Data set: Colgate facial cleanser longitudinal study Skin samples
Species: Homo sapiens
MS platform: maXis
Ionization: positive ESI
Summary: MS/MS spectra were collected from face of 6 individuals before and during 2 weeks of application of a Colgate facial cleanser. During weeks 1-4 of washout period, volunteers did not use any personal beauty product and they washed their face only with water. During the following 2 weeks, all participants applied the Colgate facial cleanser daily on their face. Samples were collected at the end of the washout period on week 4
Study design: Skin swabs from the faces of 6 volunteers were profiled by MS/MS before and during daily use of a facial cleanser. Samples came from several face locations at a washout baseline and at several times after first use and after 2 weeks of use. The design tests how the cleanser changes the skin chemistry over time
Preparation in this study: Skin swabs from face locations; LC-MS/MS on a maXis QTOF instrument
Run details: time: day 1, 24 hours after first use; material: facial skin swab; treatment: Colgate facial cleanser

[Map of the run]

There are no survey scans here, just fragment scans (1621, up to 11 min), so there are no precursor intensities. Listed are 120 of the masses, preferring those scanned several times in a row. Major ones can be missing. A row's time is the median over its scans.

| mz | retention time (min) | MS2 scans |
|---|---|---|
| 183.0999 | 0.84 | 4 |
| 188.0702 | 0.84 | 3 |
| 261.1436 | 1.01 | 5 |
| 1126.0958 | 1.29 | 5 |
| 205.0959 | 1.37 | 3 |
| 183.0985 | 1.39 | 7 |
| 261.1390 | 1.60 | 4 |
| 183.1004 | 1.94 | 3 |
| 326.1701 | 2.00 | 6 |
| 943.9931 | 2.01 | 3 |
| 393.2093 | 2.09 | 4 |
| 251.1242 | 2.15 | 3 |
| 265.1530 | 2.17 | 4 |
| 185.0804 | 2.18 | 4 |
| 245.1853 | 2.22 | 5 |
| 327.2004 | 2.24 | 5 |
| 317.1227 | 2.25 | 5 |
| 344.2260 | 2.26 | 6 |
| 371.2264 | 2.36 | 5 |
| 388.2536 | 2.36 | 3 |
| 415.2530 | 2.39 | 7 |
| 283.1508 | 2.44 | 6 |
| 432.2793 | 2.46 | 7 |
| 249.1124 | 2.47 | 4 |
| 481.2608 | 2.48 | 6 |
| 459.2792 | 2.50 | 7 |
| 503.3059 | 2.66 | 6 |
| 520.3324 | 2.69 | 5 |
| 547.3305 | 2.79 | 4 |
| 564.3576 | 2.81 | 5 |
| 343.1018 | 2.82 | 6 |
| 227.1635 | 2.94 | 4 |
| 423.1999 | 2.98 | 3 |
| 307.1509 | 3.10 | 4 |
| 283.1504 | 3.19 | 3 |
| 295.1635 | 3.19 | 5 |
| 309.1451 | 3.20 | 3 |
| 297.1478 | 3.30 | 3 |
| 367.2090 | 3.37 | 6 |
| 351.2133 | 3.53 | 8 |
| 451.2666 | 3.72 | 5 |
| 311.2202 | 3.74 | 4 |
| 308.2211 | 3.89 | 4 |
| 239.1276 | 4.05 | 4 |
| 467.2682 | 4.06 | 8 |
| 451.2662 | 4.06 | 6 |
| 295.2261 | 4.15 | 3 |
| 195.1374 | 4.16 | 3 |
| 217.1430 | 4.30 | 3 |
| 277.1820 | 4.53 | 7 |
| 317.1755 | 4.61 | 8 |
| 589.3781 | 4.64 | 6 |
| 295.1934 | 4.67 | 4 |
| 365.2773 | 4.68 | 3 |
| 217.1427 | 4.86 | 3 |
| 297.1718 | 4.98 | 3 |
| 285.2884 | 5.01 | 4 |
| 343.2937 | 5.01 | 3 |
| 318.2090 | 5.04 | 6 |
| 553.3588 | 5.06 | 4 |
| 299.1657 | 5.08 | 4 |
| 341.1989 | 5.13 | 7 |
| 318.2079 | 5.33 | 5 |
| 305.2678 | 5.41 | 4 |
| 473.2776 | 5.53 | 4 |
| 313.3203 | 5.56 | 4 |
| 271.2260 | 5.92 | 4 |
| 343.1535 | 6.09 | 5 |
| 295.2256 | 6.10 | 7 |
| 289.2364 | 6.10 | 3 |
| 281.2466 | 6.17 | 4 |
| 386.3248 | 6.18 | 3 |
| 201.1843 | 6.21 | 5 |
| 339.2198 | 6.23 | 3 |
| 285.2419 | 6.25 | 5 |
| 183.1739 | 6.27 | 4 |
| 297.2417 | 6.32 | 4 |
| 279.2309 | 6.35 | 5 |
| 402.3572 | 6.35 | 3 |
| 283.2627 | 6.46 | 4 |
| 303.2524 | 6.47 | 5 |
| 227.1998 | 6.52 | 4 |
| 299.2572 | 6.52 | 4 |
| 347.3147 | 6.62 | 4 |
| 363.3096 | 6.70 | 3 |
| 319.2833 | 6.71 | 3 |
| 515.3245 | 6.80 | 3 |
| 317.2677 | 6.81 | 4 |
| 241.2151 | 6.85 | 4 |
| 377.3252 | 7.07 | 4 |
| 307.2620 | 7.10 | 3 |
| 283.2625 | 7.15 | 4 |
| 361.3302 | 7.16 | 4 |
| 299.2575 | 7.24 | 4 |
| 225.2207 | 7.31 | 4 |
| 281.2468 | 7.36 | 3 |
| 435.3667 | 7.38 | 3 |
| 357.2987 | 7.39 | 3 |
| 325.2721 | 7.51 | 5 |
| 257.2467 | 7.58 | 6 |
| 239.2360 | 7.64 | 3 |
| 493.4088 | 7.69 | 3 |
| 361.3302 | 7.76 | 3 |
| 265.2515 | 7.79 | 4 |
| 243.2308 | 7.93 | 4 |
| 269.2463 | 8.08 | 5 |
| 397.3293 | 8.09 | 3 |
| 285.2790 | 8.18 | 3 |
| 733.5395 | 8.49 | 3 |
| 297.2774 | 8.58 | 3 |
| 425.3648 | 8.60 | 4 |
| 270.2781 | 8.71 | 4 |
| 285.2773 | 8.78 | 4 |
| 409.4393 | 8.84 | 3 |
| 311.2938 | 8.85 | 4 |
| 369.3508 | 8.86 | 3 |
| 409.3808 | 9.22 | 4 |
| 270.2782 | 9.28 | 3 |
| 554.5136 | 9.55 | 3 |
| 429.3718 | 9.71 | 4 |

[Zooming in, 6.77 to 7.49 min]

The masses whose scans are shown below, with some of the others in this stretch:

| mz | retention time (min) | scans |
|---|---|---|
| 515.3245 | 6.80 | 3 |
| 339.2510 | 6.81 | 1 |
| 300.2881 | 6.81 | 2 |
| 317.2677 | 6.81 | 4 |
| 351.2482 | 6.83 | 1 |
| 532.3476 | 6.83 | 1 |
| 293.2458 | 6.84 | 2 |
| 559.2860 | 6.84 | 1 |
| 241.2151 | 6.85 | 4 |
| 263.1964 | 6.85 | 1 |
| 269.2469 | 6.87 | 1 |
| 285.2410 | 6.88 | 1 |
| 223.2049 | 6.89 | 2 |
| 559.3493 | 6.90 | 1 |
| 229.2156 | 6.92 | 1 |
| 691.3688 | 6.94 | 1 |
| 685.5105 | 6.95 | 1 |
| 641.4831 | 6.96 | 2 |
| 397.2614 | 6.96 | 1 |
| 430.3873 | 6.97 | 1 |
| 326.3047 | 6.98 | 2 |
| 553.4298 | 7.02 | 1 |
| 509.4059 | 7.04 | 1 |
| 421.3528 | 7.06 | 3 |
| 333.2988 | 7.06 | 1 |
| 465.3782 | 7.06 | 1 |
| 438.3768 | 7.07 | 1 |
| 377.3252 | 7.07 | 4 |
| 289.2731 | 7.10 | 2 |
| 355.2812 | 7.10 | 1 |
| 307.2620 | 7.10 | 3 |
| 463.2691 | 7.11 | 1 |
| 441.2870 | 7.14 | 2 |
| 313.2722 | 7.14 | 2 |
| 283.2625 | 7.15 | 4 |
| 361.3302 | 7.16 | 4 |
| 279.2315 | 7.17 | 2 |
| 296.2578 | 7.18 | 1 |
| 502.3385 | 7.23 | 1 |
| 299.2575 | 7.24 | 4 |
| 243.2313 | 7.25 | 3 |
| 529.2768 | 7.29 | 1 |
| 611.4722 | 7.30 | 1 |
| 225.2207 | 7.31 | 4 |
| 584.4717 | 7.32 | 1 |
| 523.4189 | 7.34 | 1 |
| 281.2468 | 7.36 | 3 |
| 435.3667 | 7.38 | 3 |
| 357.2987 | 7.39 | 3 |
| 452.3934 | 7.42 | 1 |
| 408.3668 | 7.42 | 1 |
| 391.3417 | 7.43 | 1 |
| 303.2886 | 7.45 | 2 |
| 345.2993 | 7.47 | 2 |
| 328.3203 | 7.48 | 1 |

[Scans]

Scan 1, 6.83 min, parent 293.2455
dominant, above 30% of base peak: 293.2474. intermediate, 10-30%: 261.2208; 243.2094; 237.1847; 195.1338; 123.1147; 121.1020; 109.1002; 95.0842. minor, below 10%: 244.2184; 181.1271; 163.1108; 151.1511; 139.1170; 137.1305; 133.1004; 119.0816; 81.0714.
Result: The ion is C19H33O2+. Likely class: Fatty Acyls.
Fragment ions: 95.0842 C7H11+ | 109.1002 C8H13+ | 121.1020 C9H13+ | 133.1004 C10H13+ | 163.1108 C11H15O+ | 237.1847 C15H25O2+ (C4H8 lost) | 243.2094 C18H27+ | 261.2208 C18H29O+ (CH4O lost) | 293.2474 precursor

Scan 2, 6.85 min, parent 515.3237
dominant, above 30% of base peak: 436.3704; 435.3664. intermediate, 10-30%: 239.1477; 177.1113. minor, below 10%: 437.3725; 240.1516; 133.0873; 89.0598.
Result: [M+H]+ of C24H50O9S; a weak lead is CCCCCCCCCCCCCCOCCOCCOCCOCCOCCOS(=O)(=O)O or something close to it. Likely class: Organic sulfuric acids and derivatives.
Fragment ions: 177.1113 C8H17O4+ | 435.3664 C24H51O6+ (SO3 lost)

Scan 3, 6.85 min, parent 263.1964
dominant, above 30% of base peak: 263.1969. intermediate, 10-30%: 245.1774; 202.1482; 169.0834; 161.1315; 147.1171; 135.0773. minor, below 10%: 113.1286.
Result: The ion is C15H28NaO2+. This ion alone may not settle the call.

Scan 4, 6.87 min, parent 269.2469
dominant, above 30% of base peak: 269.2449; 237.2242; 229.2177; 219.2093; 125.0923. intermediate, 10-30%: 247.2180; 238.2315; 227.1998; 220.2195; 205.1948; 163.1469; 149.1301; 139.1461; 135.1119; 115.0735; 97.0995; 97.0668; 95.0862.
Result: The ion is C17H33O2+.

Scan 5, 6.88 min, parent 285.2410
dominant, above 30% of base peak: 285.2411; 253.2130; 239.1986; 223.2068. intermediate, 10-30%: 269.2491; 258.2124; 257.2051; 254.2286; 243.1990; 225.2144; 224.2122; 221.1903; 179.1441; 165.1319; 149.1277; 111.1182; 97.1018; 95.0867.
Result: Tentative composition C17H33O3+.

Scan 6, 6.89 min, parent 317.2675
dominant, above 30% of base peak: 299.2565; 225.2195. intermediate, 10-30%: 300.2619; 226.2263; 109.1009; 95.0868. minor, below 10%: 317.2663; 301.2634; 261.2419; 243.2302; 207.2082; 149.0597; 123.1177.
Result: Probably MG 15:0, C18H36O4, as [M+H]+.
Fragment ions: 109.1009 C8H13+ | 123.1177 C9H15+ | 225.2195 C15H29O+ (C3H8O3 lost) | 243.2302 C15H31O2+ (C3H6O2 lost) | 299.2565 C18H35O3+ (H2O lost) | 317.2663 precursor

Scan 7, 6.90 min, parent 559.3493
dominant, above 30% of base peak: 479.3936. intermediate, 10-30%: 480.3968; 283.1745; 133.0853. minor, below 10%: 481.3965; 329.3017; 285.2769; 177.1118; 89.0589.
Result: [M+H]+ of C26H54O10S; a weak lead is CCCCCCCCCCCCCCOCCOCCOCCOCCOCCOCCOS(=O)(=O)O or something close to it. Likely class: Organic sulfuric acids and derivatives.
Fragment ions: 133.0853 C6H13O3+ | 177.1118 C8H17O4+ | 285.2769 C18H37O2+ | 479.3936 C26H55O7+ (SO3 lost)

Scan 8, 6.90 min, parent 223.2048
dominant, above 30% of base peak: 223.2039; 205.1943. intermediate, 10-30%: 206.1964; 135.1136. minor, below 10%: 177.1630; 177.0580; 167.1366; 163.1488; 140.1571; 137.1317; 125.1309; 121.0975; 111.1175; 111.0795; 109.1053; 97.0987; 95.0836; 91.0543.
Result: The ion is C15H27O+. This scan alone may not settle the call.
Fragment ions: 91.0543 C7H7+ | 111.0795 C7H11O+ | 111.1175 C8H15+ | 125.1309 C9H17+ (C6H10O lost) | 137.1317 C10H17+ (C5H10O lost) | 163.1488 C12H19+ (C3H8O lost) | 177.1630 C13H21+ (C2H6O lost) | 205.1943 C15H25+ (H2O lost) | 223.2039 precursor

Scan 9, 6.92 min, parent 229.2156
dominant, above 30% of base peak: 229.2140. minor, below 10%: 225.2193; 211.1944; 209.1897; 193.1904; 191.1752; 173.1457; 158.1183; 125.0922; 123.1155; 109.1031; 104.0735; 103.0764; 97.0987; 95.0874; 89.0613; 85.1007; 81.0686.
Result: The ion is C14H29O2+. May be an in-source fragment.

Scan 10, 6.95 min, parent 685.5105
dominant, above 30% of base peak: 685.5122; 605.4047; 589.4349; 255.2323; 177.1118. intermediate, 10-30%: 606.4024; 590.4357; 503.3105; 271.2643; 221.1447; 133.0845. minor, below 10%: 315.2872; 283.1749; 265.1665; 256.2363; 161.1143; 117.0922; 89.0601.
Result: Ion C35H73O12+, likely [M+H]+ of C35H72O12; structure open. Likely class: Organooxygen compounds. This scan alone may not settle the call.
Structure candidates for C35H72O12 [M+H]+, most likely first: CCCCCCCCCCCCCOCCOCCOCCOCCOCCOCCOCCOCCOCCOCCOCCO, p=16% | CC(C)CCCCCCCCCCOCCOCCOCCOCCOCCOCCOCCOCCOCCOCCOCCO, p=3% | something else, p=81%
Fragment ions: 89.0601 C4H9O2+ | 133.0845 C6H13O3+ | 177.1118 C8H17O4+ | 255.2323 C16H31O2+ | 271.2643 C17H35O2+ | 283.1749 C12H27O7+ | 315.2872 C19H39O3+ | 589.4349 C32H61O9+ | 685.5122 precursor

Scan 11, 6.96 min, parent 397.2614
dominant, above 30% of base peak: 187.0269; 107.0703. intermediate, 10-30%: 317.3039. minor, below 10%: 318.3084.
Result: [M+H]+ of C19H40O6S; a weak lead is 2-(2-pentadecoxyethoxy)ethyl hydrogen sulfate, CCCCCCCCCCCCCCCOCCOCCOS(=O)(=O)O or something close to it.
Fragment ions: 107.0703 C4H11O3+ | 187.0269 C4H11O6S+ | 317.3039 C19H41O3+ (SO3 lost)

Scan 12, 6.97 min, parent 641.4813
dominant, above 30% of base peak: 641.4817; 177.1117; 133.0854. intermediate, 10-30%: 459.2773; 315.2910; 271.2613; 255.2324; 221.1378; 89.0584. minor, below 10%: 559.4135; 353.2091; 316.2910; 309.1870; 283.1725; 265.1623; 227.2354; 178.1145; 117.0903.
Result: Ion C33H69O11+, likely [M+H]+ of C33H68O11; structure open. Likely class: Organooxygen compounds.
Structure candidates for C33H68O11 [M+H]+, most likely first: C13-Alcohol-10-ethoxylate, CCCCCCCCCCCCCOCCOCCOCCOCCOCCOCCOCCOCCOCCOCCO, p=24% | CC(C)CCCCCCCCCCOCCOCCOCCOCCOCCOCCOCCOCCOCCOCCO, p=6% | something else, p=70%
Fragment ions: 89.0584 C4H9O2+ | 117.0903 C6H13O2+ | 133.0854 C6H13O3+ | 177.1117 C8H17O4+ | 221.1378 C10H21O5+ | 227.2354 C15H31O+ | 255.2324 C16H31O2+ | 265.1623 C12H25O6+ | 271.2613 C17H35O2+ | 283.1725 C12H27O7+ | 315.2910 C19H39O3+ | 459.2773 C20H43O11+ | 641.4817 precursor

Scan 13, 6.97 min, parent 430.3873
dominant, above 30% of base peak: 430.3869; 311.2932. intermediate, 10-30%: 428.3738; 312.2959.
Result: [M]+ of C25H52NO4; a weak lead is bis(2-hydroxyethyl)-methyl-(2-octadecanoyloxyethyl)azanium, CCCCCCCCCCCCCCCCCC(=O)OCC[N+](C)(CCO)CCO or something close to it.
Fragment ions: 311.2932 C20H39O2+ | 430.3869 precursor

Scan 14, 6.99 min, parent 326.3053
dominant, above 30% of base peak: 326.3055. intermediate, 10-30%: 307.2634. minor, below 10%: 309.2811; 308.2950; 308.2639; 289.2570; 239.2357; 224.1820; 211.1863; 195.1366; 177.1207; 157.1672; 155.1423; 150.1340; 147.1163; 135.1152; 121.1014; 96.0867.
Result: The ion is C20H40NO2+.

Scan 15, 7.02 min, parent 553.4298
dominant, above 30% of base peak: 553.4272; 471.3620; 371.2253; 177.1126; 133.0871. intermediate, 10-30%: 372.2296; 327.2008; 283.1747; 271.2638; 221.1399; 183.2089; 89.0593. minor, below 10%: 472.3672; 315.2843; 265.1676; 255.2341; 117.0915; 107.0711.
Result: Tentative composition C29H61O9+. This scan alone may not settle the call.
Fragment ions: 89.0593 C4H9O2+ | 107.0711 C4H11O3+ | 117.0915 C6H13O2+ | 133.0871 C6H13O3+ | 177.1126 C8H17O4+ | 271.2638 C17H35O2+ | 283.1747 C12H27O7+ | 327.2008 C14H31O8+ | 371.2253 C16H35O9+ | 553.4272 precursor

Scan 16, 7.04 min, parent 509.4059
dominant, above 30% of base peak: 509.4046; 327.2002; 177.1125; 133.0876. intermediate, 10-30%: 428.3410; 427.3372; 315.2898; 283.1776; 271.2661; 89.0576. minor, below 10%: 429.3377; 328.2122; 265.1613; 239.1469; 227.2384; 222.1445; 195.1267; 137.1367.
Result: Tentative composition C27H57O8+.

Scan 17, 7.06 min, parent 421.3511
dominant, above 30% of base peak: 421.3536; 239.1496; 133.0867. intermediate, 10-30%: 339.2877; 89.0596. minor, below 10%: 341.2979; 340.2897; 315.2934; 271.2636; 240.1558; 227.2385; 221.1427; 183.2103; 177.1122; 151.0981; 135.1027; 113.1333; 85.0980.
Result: Ion C23H49O6+, likely [M+H]+ of C23H48O6; structure open. Likely class: Organooxygen compounds.
Fragment ions: 113.1333 C8H17+ | 135.1027 C6H15O3+ | 183.2103 C13H27+ | 239.1496 C10H23O6+ | 271.2636 C17H35O2+ | 339.2877 C21H39O3+ | 421.3536 precursor

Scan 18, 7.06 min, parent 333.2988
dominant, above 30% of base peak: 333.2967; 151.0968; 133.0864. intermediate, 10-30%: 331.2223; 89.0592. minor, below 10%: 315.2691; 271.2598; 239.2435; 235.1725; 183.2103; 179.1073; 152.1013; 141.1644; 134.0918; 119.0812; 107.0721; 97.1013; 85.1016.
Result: [M+H]+ of C19H40O4; a weak lead is 2-[2-(2-tridecoxyethoxy)ethoxy]ethanol, CCCCCCCCCCCCCOCCOCCOCCO or something close to it. Likely class: Organooxygen compounds.
Structure candidates for C19H40O4 [M+H]+, most likely first: 2-[2-(2-tridecoxyethoxy)ethoxy]ethanol, CCCCCCCCCCCCCOCCOCCOCCO, p=41% | something else, p=59%
Fragment ions: 97.1013 C7H13+ | 141.1644 C10H21+ | 151.0968 C6H15O4+ | 183.2103 C13H27+ | 333.2967 precursor

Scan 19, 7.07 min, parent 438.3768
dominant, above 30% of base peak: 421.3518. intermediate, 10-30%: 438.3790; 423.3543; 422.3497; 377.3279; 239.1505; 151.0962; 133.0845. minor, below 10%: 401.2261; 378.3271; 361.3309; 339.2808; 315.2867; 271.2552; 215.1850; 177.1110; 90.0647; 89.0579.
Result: Comes out with scan 17, and the two masses fit one molecule, C23H48O6, as [M+H]+ there and [M+NH4]+ here. That would make the ion C23H52NO6+.
Fragment ions: 151.0962 C6H15O4+ | 361.3309 C21H45O4+ (C2H7NO2 lost) | 377.3279 C21H45O5+ (C2H7NO lost) | 421.3518 C23H49O6+ (NH3 lost) | 422.3497 C22H48NO6+ (CH4 lost) | 438.3790 precursor

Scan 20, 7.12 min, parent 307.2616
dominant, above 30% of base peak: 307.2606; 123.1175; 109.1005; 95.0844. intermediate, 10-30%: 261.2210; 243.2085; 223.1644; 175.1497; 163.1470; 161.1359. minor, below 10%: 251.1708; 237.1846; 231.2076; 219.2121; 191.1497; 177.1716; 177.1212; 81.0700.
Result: The ion is C20H35O2+.
Fragment ions: 81.0700 C6H9+ | 95.0844 C7H11+ | 109.1005 C8H13+ | 123.1175 C9H15+ | 163.1470 C12H19+ | 219.2121 C16H27+ (C4H8O2 lost) | 237.1846 C15H25O2+ (C5H10 lost) | 243.2085 C18H27+ | 261.2210 C18H29O+ (C2H6O lost) | 307.2606 precursor

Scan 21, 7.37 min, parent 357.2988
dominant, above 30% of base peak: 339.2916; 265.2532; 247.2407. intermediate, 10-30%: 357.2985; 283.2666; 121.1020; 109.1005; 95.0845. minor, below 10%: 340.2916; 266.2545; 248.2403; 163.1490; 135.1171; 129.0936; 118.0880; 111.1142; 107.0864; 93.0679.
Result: C21H40O4, [M+H]+: MG 18:1 or an isomer (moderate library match). The chain is known only by its carbons and double bonds. Class: monoacylglycerol.
Fragment ions: 95.0845 C7H11+ | 107.0864 C8H11+ | 109.1005 C8H13+ | 121.1020 C9H13+ | 135.1171 C10H15+ | 163.1490 C12H19+ | 247.2407 C18H31+ | 265.2532 C18H33O+ (C3H8O3 lost) | 339.2916 C21H39O3+ (H2O lost) | 357.2985 precursor

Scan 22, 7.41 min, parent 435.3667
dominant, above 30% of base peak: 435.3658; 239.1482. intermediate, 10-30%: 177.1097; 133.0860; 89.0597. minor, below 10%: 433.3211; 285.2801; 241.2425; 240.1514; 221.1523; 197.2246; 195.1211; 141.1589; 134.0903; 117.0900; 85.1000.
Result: Level 3: related to the [M+H]+ ion of Laureth-5, CCCCCCCCCCCCOCCOCCOCCOCCOCCO, with +C2H4 (+28.0313 Da). Formula C24H50O6, [M+H]+. The link is tentative.
Fragment ions: 85.1000 C6H13+ | 117.0900 C6H13O2+ | 195.1211 C8H19O5+ | 197.2246 C14H29+ | 239.1482 C10H23O6+ | 435.3658 precursor

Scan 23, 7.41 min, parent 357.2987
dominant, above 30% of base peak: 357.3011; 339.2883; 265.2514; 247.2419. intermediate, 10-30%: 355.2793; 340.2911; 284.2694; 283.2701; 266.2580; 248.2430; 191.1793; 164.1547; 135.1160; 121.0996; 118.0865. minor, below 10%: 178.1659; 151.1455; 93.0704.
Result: Ion C21H41O4+, likely [M+H]+ of C21H40O4; structure open.
Fragment ions: 93.0704 C7H9+ | 121.0996 C9H13+ | 135.1160 C10H15+ | 191.1793 C14H23+ | 247.2419 C18H31+ | 265.2514 C18H33O+ (C3H8O3 lost) | 339.2883 C21H39O3+ (H2O lost) | 357.3011 precursor

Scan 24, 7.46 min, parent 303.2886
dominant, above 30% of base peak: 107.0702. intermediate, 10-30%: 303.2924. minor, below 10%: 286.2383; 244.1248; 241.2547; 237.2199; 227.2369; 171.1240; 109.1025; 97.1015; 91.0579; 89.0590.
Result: Ion C18H39O3+, likely [M+H]+ of C18H38O3; structure open.
Structure candidates for C18H38O3 [M+H]+, most likely first: 2-(2-tetradecoxyethoxy)ethanol, CCCCCCCCCCCCCCOCCOCCO, p=45% | something else, p=55%
Fragment ions: 97.1015 C7H13+ | 107.0702 C4H11O3+ | 227.2369 C15H31O+ (C3H8O2 lost) | 237.2199 C16H29O+ | 303.2924 precursor

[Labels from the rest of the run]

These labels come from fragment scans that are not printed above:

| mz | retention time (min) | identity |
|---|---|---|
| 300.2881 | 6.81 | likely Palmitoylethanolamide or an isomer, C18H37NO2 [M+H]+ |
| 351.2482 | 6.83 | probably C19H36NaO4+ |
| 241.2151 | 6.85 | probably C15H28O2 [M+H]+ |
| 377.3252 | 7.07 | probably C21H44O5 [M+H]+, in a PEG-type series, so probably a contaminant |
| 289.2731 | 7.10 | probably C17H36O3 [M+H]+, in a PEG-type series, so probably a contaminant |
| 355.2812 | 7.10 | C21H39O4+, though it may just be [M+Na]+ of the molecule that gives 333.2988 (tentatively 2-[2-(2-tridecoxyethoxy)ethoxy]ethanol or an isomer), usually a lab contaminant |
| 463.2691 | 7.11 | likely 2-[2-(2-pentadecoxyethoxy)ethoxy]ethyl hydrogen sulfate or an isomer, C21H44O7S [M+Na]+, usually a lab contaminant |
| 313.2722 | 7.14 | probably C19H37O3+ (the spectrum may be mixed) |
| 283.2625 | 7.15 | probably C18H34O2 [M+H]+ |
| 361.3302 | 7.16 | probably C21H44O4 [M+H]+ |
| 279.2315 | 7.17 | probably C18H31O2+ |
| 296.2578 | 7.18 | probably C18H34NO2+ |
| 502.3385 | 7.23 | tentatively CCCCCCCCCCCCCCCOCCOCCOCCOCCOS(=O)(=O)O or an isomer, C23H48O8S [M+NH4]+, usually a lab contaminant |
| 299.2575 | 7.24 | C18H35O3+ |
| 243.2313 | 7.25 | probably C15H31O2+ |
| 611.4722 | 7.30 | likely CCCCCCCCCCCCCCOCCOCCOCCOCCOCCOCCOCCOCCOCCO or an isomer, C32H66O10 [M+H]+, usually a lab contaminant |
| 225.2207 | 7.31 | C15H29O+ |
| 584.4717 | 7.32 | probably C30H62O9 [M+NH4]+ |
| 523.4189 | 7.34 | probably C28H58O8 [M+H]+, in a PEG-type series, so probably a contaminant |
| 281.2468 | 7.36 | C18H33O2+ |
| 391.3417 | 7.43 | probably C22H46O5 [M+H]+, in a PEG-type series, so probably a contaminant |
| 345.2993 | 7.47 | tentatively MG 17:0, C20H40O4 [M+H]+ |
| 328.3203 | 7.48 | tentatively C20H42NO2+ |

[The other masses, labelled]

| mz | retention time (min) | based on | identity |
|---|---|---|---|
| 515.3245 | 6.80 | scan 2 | tentatively CCCCCCCCCCCCCCOCCOCCOCCOCCOCCOS(=O)(=O)O or an isomer, C24H50O9S [M+H]+, usually a lab contaminant |
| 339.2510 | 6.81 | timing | probably [M+Na]+ of the molecule that gives 317.2677 (likely MG 15:0) |
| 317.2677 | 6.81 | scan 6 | likely MG 15:0, C18H36O4 [M+H]+ |
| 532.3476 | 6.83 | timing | probably [M+NH4]+ of the molecule that gives 515.3245 (tentatively CCCCCCCCCCCCCCOCCOCCOCCOCCOCCOS(=O)(=O)O or an isomer), usually a lab contaminant |
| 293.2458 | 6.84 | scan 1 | C19H33O2+ |
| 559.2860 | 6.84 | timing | probably [M+2Na-H]+ of the molecule that gives 515.3245 (tentatively CCCCCCCCCCCCCCOCCOCCOCCOCCOCCOS(=O)(=O)O or an isomer), usually a lab contaminant |
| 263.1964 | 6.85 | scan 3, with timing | probably [M+Na]+ of the molecule that gives 241.2151 (C15H28O2) |
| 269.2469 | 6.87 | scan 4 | probably C17H33O2+ |
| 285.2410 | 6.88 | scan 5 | tentatively C17H33O3+ |
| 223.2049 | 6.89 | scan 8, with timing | probably [M+H-H2O]+ of the molecule that gives 241.2151 (C15H28O2) |
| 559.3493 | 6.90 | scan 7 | tentatively CCCCCCCCCCCCCCOCCOCCOCCOCCOCCOCCOS(=O)(=O)O or an isomer, C26H54O10S [M+H]+, usually a lab contaminant |
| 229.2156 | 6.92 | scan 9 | probably C14H29O2+ |
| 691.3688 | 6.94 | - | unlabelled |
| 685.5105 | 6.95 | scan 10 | probably C35H72O12 [M+H]+ |
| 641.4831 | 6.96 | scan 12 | probably C33H68O11 [M+H]+ |
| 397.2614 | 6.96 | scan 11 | tentatively 2-(2-pentadecoxyethoxy)ethyl hydrogen sulfate or an isomer, C19H40O6S [M+H]+, usually a lab contaminant |
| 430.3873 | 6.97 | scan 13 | tentatively bis(2-hydroxyethyl)-methyl-(2-octadecanoyloxyethyl)azanium or an isomer, C25H52NO4 [M]+, usually a lab contaminant |
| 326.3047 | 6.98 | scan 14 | probably C20H40NO2+ |
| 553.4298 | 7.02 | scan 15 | tentatively C29H61O9+, in a PEG-type series, so probably a contaminant |
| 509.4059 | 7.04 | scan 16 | tentatively C27H57O8+, in a PEG-type series, so probably a contaminant |
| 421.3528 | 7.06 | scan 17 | probably C23H48O6 [M+H]+, in a PEG-type series, so probably a contaminant |
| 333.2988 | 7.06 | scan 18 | tentatively 2-[2-(2-tridecoxyethoxy)ethoxy]ethanol or an isomer, C19H40O4 [M+H]+, usually a lab contaminant |
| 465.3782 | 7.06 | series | probably an ethoxylated polymer, in a series with steps of C2H4O |
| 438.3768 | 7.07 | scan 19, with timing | probably [M+NH4]+ of the molecule that gives 421.3528 (C23H48O6), in a PEG-type series, so probably a contaminant |
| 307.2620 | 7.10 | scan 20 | C20H35O2+ |
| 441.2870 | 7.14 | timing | probably [M+H]+ of the molecule that gives 463.2691 (C21H44O7S), usually a lab contaminant |
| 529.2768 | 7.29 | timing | probably [M+2Na-H]+ of the molecule that gives 502.3385 (tentatively CCCCCCCCCCCCCCCOCCOCCOCCOCCOS(=O)(=O)O or an isomer), usually a lab contaminant |
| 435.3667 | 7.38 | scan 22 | probably C24H50O6 [M+H]+, in a PEG-type series, so probably a contaminant |
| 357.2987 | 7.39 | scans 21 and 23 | tentatively MG 18:1 or an isomer, C21H40O4 [M+H]+ |
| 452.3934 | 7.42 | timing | probably [M+NH4]+ of the molecule that gives 435.3667 (C24H50O6), in a PEG-type series, so probably a contaminant |
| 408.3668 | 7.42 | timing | probably [M+NH4]+ of the molecule that gives 391.3417 (C22H46O5), in a PEG-type series, so probably a contaminant |
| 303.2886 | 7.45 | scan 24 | probably C18H38O3 [M+H]+, in a PEG-type series, so probably a contaminant |

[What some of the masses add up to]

- At 6.80 min, 3 masses probably come from one molecule, tentatively CCCCCCCCCCCCCCOCCOCCOCCOCCOCCOS(=O)(=O)O or an isomer (C24H50O9S), usually a lab contaminant: 515.3245 [M+H]+, 532.3476 [M+NH4]+ and 559.2860 [M+2Na-H]+.
- At 6.81 min, 2 masses probably come from one molecule, likely MG 15:0 (C18H36O4): 317.2677 [M+H]+ and 339.2510 [M+Na]+.
- At 6.85 min, 3 masses probably come from one molecule, C15H28O2: 241.2151 [M+H]+, 263.1964 [M+Na]+ and 223.2049 [M+H-H2O]+.
- At 7.06 min, 2 masses probably come from one molecule, C23H48O6, in a PEG-type series, so probably a contaminant: 421.3528 [M+H]+ and 438.3768 [M+NH4]+.
- At 7.11 min, 2 masses probably come from one molecule, likely 2-[2-(2-pentadecoxyethoxy)ethoxy]ethyl hydrogen sulfate or an isomer (C21H44O7S), usually a lab contaminant: 463.2691 [M+Na]+ and 441.2870 [M+H]+.
- At 7.23 min, 2 masses probably come from one molecule, tentatively CCCCCCCCCCCCCCCOCCOCCOCCOCCOS(=O)(=O)O or an isomer (C23H48O8S), usually a lab contaminant: 502.3385 [M+NH4]+ and 529.2768 [M+2Na-H]+.
- At 7.38 min, 2 masses probably come from one molecule, C24H50O6, in a PEG-type series, so probably a contaminant: 435.3667 [M+H]+ and 452.3934 [M+NH4]+.
- At 7.43 min, 2 masses probably come from one molecule, C22H46O5, in a PEG-type series, so probably a contaminant: 391.3417 [M+H]+ and 408.3668 [M+NH4]+.